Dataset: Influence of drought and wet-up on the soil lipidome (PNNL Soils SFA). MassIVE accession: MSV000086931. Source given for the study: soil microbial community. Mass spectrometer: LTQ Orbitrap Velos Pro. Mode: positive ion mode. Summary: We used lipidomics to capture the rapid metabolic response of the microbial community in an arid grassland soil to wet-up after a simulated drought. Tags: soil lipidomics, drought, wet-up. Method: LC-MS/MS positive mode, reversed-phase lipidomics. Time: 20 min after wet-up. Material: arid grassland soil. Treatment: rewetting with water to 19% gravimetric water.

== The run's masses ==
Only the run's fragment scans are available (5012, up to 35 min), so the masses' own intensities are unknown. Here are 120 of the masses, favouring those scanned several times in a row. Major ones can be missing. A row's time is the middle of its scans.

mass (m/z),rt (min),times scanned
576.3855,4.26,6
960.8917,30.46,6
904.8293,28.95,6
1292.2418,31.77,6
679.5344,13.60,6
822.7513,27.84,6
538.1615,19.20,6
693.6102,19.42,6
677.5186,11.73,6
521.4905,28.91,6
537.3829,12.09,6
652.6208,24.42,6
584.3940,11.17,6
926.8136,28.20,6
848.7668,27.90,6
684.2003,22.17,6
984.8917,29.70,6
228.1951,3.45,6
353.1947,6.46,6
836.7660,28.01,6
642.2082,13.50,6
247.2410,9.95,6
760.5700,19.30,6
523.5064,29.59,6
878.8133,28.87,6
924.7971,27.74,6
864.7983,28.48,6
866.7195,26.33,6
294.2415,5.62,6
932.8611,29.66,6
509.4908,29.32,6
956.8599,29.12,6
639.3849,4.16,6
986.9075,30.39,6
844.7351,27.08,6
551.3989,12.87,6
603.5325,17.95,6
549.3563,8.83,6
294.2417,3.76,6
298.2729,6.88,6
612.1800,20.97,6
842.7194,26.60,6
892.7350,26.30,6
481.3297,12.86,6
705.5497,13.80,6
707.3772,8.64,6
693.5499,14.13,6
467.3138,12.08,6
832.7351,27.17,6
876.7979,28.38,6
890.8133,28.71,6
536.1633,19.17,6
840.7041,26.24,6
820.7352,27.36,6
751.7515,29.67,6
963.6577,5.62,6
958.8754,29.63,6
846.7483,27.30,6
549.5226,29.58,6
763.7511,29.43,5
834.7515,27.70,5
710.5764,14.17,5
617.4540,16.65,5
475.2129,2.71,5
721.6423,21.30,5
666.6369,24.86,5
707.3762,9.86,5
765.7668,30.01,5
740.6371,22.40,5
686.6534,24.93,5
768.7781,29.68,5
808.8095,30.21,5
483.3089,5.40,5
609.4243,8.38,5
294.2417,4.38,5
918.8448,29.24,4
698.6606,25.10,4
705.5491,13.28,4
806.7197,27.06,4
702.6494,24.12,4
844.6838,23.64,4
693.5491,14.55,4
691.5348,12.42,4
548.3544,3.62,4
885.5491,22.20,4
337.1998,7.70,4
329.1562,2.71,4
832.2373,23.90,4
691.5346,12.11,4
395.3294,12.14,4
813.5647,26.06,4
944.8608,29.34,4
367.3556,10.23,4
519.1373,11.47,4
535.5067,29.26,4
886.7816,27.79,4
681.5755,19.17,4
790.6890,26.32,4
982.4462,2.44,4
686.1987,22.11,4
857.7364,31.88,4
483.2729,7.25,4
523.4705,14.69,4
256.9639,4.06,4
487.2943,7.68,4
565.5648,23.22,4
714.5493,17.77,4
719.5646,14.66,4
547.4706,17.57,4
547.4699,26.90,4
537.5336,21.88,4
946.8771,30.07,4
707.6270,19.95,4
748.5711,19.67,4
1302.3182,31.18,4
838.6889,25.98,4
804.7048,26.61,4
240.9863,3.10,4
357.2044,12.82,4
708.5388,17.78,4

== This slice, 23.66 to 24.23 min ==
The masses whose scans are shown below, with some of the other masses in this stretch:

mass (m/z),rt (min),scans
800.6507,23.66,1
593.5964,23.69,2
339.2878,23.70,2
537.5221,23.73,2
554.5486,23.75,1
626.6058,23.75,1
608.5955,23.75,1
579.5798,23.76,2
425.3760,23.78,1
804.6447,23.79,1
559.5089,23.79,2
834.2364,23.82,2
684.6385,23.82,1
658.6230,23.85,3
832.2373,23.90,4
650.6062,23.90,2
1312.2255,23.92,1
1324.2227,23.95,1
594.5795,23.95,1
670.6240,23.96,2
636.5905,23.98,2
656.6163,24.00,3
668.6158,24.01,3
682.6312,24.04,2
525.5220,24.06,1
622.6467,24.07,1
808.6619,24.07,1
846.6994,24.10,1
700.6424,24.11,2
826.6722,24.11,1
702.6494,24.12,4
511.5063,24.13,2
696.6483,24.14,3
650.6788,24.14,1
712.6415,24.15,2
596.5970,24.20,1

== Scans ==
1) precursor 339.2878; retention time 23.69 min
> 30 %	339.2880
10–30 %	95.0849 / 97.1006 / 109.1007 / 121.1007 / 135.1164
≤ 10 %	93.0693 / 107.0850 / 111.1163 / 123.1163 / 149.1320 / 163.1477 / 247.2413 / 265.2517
Ion formula C21H39O3+; adduct and structure open. May be an in-source fragment.
Peak assignments:
m/z 93.0693 C7H9+
m/z 95.0849 C7H11+
m/z 97.1006 C7H13+
m/z 107.0850 C8H11+
m/z 109.1007 C8H13+
m/z 111.1163 C8H15+
m/z 121.1007 C9H13+
m/z 123.1163 C9H15+
m/z 135.1164 C10H15+
m/z 149.1320 C11H17+
m/z 163.1477 C12H19+
m/z 247.2413 C18H31+ (C3H8O3 lost)
m/z 265.2517 C18H33O+ (C3H6O2 lost)
m/z 339.2880 C21H39O3+ precursor

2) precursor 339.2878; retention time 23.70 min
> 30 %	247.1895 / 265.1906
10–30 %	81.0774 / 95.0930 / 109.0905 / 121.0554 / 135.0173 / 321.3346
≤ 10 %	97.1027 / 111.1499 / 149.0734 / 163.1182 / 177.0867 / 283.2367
Ion formula C21H39O3+; adduct and structure open. A better scan would help confirm this. Some main peaks are unassigned, so the spectrum may be mixed.

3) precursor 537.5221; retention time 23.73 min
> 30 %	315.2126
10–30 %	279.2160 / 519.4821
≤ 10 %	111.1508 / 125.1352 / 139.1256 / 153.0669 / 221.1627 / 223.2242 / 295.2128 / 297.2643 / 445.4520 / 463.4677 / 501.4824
Tentative composition C35H69O3+. A better scan would help confirm this. Some main peaks are unassigned, so the spectrum may be mixed.

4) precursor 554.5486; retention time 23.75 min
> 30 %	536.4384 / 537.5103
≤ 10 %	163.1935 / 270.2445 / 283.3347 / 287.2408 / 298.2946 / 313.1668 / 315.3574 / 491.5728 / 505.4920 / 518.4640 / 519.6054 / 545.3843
Tentative composition C35H72NO3+.

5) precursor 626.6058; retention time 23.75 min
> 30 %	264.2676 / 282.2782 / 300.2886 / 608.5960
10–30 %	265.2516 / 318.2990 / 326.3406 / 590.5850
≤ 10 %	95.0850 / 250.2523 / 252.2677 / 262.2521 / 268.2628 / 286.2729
A weak lead: Cer 39:0;O3, C39H79NO4, [M+H]+.
Peak assignments:
m/z 264.2676 C18H34N+
m/z 265.2516 C18H33O+
m/z 268.2628 C17H34NO+
m/z 282.2782 C18H36NO+
m/z 286.2729 C17H36NO2+
m/z 300.2886 C18H38NO2+
m/z 318.2990 C18H40NO3+
m/z 326.3406 C21H44NO+
m/z 590.5850 C39H76NO2+ (2 H2O lost)
m/z 608.5960 C39H78NO3+ (H2O lost)

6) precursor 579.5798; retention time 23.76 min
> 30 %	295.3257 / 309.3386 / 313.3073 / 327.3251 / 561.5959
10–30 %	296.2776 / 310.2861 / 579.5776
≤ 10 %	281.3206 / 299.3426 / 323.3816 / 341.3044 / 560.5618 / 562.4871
Ion formula C37H75N2O2+; adduct and structure open. A better scan would help confirm this.

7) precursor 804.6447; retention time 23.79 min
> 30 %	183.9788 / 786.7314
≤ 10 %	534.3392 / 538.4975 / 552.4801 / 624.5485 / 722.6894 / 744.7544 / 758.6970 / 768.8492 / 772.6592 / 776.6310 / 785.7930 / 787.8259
Tentative composition C45H91NO8P+.

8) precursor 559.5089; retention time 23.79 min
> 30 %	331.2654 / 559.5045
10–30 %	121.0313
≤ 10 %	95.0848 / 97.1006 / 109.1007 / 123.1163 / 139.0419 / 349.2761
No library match. Ranked ion formulas (unconfirmed): C34H71O3S+, score 0.36.

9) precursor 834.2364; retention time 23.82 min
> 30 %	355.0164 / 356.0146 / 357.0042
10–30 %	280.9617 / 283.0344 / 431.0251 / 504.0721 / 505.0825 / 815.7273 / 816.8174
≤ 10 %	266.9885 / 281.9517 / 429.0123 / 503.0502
Reads as siloxane background ion. A better scan would help confirm this.

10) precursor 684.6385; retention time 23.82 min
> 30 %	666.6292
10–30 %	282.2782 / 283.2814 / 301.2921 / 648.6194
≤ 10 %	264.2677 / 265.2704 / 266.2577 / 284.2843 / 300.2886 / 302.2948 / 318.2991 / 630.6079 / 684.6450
Ion formula C42H84NO5+; adduct and structure open. What was isolated is the M+2 isotope of that ion.

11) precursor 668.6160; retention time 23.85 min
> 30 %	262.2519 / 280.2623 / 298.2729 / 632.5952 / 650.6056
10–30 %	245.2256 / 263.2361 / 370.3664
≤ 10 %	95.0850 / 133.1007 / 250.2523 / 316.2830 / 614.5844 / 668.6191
Ion C41H82NO5+, likely [M+H]+ of C41H81NO5; structure open.
Peak assignments:
m/z 95.0850 C7H11+
m/z 133.1007 C10H13+
m/z 245.2256 C18H29+
m/z 250.2523 C17H32N+
m/z 262.2519 C18H32N+
m/z 263.2361 C18H31O+
m/z 280.2623 C18H34NO+
m/z 298.2729 C18H36NO2+
m/z 316.2830 C18H38NO3+
m/z 370.3664 C23H48NO2+
m/z 614.5844 C41H76NO2+ (3 H2O lost)
m/z 632.5952 C41H78NO3+ (2 H2O lost)
m/z 650.6056 C41H80NO4+ (H2O lost)
m/z 668.6191 C41H82NO5+ precursor

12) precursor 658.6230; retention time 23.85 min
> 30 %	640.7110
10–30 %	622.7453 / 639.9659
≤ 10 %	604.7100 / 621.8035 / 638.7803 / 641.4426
Tentative composition C40H82NO5+. What was isolated is the M+2 isotope of that ion.

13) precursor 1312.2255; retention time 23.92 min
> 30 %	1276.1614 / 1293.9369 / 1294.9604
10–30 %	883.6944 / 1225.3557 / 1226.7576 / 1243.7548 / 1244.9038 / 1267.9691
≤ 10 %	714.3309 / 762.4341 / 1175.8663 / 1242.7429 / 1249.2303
Ion formula C80H163N2O10+; adduct and structure open. This ion alone may not settle the call. Some main peaks are unassigned, so the spectrum may be mixed.

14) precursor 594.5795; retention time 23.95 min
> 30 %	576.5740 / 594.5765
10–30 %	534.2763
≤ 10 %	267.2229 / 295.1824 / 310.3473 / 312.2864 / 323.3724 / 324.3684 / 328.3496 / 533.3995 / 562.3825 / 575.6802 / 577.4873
Tentative composition C38H76NO3+.

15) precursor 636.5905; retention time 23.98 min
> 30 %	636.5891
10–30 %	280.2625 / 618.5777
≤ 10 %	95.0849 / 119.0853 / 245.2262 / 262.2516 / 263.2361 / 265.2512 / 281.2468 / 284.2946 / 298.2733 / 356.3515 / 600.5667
Likely the lipid Cer 40:2;O3 (C40H77NO4, [M+H]+).
Peak assignments:
m/z 245.2262 C18H29+
m/z 262.2516 C18H32N+
m/z 263.2361 C18H31O+
m/z 265.2512 C18H33O+
m/z 280.2625 C18H34NO+
m/z 281.2468 C18H33O2+
m/z 284.2946 C18H38NO+
m/z 298.2733 C18H36NO2+
m/z 356.3515 C22H46NO2+
m/z 600.5667 C40H74NO2+ (2 H2O lost)
m/z 618.5777 C40H76NO3+ (H2O lost)
m/z 636.5891 C40H78NO4+ precursor

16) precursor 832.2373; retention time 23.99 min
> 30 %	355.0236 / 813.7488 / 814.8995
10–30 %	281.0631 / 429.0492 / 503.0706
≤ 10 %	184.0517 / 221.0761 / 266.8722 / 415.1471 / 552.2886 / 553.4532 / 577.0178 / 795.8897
Reads as siloxane background ion. A better scan would help confirm this.

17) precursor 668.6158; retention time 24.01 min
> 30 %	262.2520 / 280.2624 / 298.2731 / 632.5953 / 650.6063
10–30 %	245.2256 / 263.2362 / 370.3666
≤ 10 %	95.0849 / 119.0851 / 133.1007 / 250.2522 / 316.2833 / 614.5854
Ion C41H82NO5+, likely [M+H]+ of C41H81NO5; structure open.
Peak assignments:
m/z 95.0849 C7H11+
m/z 119.0851 C9H11+
m/z 133.1007 C10H13+
m/z 245.2256 C18H29+
m/z 250.2522 C17H32N+
m/z 262.2520 C18H32N+
m/z 263.2362 C18H31O+
m/z 280.2624 C18H34NO+
m/z 298.2731 C18H36NO2+
m/z 316.2833 C18H38NO3+
m/z 370.3666 C23H48NO2+
m/z 614.5854 C41H76NO2+ (3 H2O lost)
m/z 632.5953 C41H78NO3+ (2 H2O lost)
m/z 650.6063 C41H80NO4+ (H2O lost)

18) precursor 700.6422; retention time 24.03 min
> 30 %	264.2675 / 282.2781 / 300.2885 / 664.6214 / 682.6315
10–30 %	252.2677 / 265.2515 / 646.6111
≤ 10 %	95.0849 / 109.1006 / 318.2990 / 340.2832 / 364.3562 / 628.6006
Ion C42H86NO6+, likely [M+H]+ of C42H85NO6; structure open. Class: Sphingolipids.
Peak assignments:
m/z 95.0849 C7H11+
m/z 109.1006 C8H13+
m/z 252.2677 C17H34N+
m/z 264.2675 C18H34N+
m/z 265.2515 C18H33O+
m/z 282.2781 C18H36NO+
m/z 300.2885 C18H38NO2+
m/z 318.2990 C18H40NO3+
m/z 340.2832 C20H38NO3+
m/z 364.3562 C24H46NO+
m/z 628.6006 C42H78NO2+
m/z 646.6111 C42H80NO3+ (3 H2O lost)
m/z 664.6214 C42H82NO4+ (2 H2O lost)
m/z 682.6315 C42H84NO5+ (H2O lost)

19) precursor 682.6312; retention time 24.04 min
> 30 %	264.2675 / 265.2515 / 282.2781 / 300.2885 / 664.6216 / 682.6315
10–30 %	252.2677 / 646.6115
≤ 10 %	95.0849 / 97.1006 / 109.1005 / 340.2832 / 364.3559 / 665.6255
Comes out with scan 18, and the two masses fit one molecule, C42H85NO6, as [M+H]+ there and [M+H-H2O]+ here. So this ion is probably C42H84NO5+.
Peak assignments:
m/z 95.0849 C7H11+
m/z 97.1006 C7H13+
m/z 109.1005 C8H13+
m/z 252.2677 C17H34N+
m/z 264.2675 C18H34N+
m/z 265.2515 C18H33O+
m/z 282.2781 C18H36NO+
m/z 300.2885 C18H38NO2+
m/z 340.2832 C20H38NO3+
m/z 364.3559 C24H46NO+
m/z 646.6115 C42H80NO3+ (2 H2O lost)
m/z 664.6216 C42H82NO4+ (H2O lost)
m/z 682.6315 C42H84NO5+ precursor

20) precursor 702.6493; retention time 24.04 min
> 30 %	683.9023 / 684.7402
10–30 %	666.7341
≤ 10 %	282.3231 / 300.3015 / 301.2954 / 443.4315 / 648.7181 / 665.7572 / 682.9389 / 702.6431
Tentative composition C42H86NO6+. What was isolated is the M+2 isotope of that ion.

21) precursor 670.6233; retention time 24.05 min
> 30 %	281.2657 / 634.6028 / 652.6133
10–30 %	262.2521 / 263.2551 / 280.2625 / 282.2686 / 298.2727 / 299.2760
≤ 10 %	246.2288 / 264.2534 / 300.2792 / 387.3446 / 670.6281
Tentative composition C41H82NO5+. What was isolated is the M+2 isotope of that ion.

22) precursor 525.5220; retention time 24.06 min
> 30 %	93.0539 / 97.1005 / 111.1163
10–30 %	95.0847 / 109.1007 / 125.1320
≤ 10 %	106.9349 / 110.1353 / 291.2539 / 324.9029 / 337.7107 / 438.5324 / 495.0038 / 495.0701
A weak lead: MG O-31:1, C34H68O3, [M+H]+.
Peak assignments:
m/z 93.0539 C3H9O3+
m/z 95.0847 C7H11+
m/z 97.1005 C7H13+
m/z 109.1007 C8H13+
m/z 111.1163 C8H15+
m/z 125.1320 C9H17+

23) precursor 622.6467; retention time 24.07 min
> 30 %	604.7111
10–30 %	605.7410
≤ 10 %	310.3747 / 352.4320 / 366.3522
Reads as inorganic or metal-containing ion. A better scan would help confirm this.

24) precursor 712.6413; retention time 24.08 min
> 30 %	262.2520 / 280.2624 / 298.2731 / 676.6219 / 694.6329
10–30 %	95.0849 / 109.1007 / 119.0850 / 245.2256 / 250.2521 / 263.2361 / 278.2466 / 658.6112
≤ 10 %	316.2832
A weak lead: Cer 43:1;O5, C43H85NO6, [M+H]+.
Peak assignments:
m/z 95.0849 C7H11+
m/z 109.1007 C8H13+
m/z 119.0850 C9H11+
m/z 245.2256 C18H29+
m/z 250.2521 C17H32N+
m/z 262.2520 C18H32N+
m/z 263.2361 C18H31O+
m/z 278.2466 C18H32NO+
m/z 280.2624 C18H34NO+
m/z 298.2731 C18H36NO2+
m/z 316.2832 C18H38NO3+
m/z 658.6112 C43H80NO3+ (3 H2O lost)
m/z 676.6219 C43H82NO4+ (2 H2O lost)
m/z 694.6329 C43H84NO5+ (H2O lost)

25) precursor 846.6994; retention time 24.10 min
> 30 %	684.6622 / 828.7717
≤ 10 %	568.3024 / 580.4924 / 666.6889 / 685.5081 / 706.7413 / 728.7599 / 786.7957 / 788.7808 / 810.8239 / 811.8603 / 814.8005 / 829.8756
Tentative composition C48H96NO10+. A better scan would help confirm this.
Peak assignments:
m/z 684.6622 C46H86NO2+

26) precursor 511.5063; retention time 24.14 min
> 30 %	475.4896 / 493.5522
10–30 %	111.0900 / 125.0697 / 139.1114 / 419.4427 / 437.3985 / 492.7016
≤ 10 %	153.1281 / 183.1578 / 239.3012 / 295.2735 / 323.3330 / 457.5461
Ion formula C33H67O3+; adduct and structure open. A better scan would help confirm this.

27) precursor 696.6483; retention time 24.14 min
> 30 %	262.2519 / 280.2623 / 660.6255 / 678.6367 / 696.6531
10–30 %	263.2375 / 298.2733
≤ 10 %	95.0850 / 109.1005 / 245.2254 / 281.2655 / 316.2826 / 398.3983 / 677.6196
Ion C43H86NO5+, likely [M+H]+ of C43H85NO5; structure open.
Peak assignments:
m/z 95.0850 C7H11+
m/z 109.1005 C8H13+
m/z 245.2254 C18H29+
m/z 262.2519 C18H32N+
m/z 280.2623 C18H34NO+
m/z 298.2733 C18H36NO2+
m/z 316.2826 C18H38NO3+
m/z 398.3983 C25H52NO2+
m/z 660.6255 C43H82NO3+ (2 H2O lost)
m/z 678.6367 C43H84NO4+ (H2O lost)
m/z 696.6531 C43H86NO5+ precursor

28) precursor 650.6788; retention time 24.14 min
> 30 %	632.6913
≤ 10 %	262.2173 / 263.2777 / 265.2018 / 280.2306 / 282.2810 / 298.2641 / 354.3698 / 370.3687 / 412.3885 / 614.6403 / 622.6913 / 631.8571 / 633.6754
Tentative composition C43H88NO2+. A better scan would help confirm this.

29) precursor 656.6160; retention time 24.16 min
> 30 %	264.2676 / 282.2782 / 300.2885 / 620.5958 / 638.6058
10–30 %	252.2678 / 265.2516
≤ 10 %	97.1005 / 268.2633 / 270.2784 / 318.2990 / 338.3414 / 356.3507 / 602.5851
A weak lead: Cer 40:0;O4, C40H81NO5, [M+H]+.
Peak assignments:
m/z 252.2678 C17H34N+
m/z 264.2676 C18H34N+
m/z 265.2516 C18H33O+
m/z 270.2784 C17H36NO+
m/z 282.2782 C18H36NO+
m/z 300.2885 C18H38NO2+
m/z 318.2990 C18H40NO3+
m/z 356.3507 C22H46NO2+
m/z 602.5851 C40H76NO2+ (3 H2O lost)
m/z 620.5958 C40H78NO3+ (2 H2O lost)
m/z 638.6058 C40H80NO4+ (H2O lost)

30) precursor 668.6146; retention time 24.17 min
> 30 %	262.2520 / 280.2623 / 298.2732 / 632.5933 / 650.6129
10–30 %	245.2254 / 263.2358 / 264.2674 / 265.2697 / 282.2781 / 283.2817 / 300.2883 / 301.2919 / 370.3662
Ion formula C41H82NO5+; adduct and structure open.
Peak assignments:
m/z 245.2254 C18H29+
m/z 262.2520 C18H32N+
m/z 263.2358 C18H31O+
m/z 264.2674 C18H34N+
m/z 280.2623 C18H34NO+
m/z 282.2781 C18H36NO+
m/z 298.2732 C18H36NO2+
m/z 300.2883 C18H38NO2+
m/z 370.3662 C23H48NO2+
m/z 632.5933 C41H78NO3+ (2 H2O lost)

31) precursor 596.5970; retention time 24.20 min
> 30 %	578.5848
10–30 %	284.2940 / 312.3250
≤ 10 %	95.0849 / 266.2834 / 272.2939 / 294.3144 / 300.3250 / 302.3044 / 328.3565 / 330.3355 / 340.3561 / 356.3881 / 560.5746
Likely the lipid Cer 38:0;O2 (C38H77NO3, [M+H]+).
Peak assignments:
m/z 266.2834 C18H36N+
m/z 284.2940 C18H38NO+
m/z 294.3144 C20H40N+
m/z 300.3250 C19H42NO+
m/z 312.3250 C20H42NO+
m/z 328.3565 C21H46NO+
m/z 560.5746 C38H74NO+ (2 H2O lost)
m/z 578.5848 C38H76NO2+ (H2O lost)

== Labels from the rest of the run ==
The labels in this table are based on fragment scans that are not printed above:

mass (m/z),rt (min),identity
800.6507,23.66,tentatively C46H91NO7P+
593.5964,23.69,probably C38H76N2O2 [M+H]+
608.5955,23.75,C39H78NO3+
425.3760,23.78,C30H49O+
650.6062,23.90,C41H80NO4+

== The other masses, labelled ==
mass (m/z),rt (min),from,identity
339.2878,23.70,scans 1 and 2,C21H39O3+
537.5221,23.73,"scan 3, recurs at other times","tentatively C35H69O3+ (the spectrum may be mixed) (perhaps background, or a peak's tail)"
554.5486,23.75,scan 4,tentatively C35H72NO3+
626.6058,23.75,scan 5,"tentatively Cer 39:0;O3, C39H79NO4 [M+H]+"
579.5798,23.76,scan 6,probably C37H75N2O2+
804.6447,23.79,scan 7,tentatively C45H91NO8P+
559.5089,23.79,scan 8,not assigned
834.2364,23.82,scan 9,probably a siloxane background ion
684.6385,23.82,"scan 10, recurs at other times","perhaps an isotope peak of C42H84NO5+ (perhaps background, or a peak's tail)"
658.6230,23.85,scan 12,perhaps an isotope peak of C40H82NO5+
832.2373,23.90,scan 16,probably a siloxane background ion
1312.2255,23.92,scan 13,probably C80H163N2O10+ (the spectrum may be mixed)
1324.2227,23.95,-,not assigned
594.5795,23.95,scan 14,tentatively C38H76NO3+
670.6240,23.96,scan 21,perhaps an isotope peak of C41H82NO5+
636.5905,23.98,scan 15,"likely Cer 40:2;O3, C40H77NO4 [M+H]+"
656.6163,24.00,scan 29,"tentatively Cer 40:0;O4, C40H81NO5 [M+H]+"
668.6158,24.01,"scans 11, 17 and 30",probably C41H81NO5 [M+H]+
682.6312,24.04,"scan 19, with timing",probably [M+H-H2O]+ of the molecule that gives 700.6424 (C42H85NO6)
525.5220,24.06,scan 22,"tentatively MG O-31:1, C34H68O3 [M+H]+"
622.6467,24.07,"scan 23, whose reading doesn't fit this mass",not assigned
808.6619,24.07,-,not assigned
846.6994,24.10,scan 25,tentatively C48H96NO10+
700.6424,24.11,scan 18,probably C42H85NO6 [M+H]+
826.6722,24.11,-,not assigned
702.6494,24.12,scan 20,perhaps an isotope peak of C42H86NO6+
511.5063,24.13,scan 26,probably C33H67O3+
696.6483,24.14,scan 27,probably C43H85NO5 [M+H]+
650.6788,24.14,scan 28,tentatively C43H88NO2+
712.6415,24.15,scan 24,"tentatively Cer 43:1;O5, C43H85NO6 [M+H]+"
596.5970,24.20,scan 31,"likely Cer 38:0;O2, C38H77NO3 [M+H]+"

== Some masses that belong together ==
- At 24.11 min, 2 masses probably come from one molecule, C42H85NO6: 700.6424 [M+H]+ and 682.6312 [M+H-H2O]+.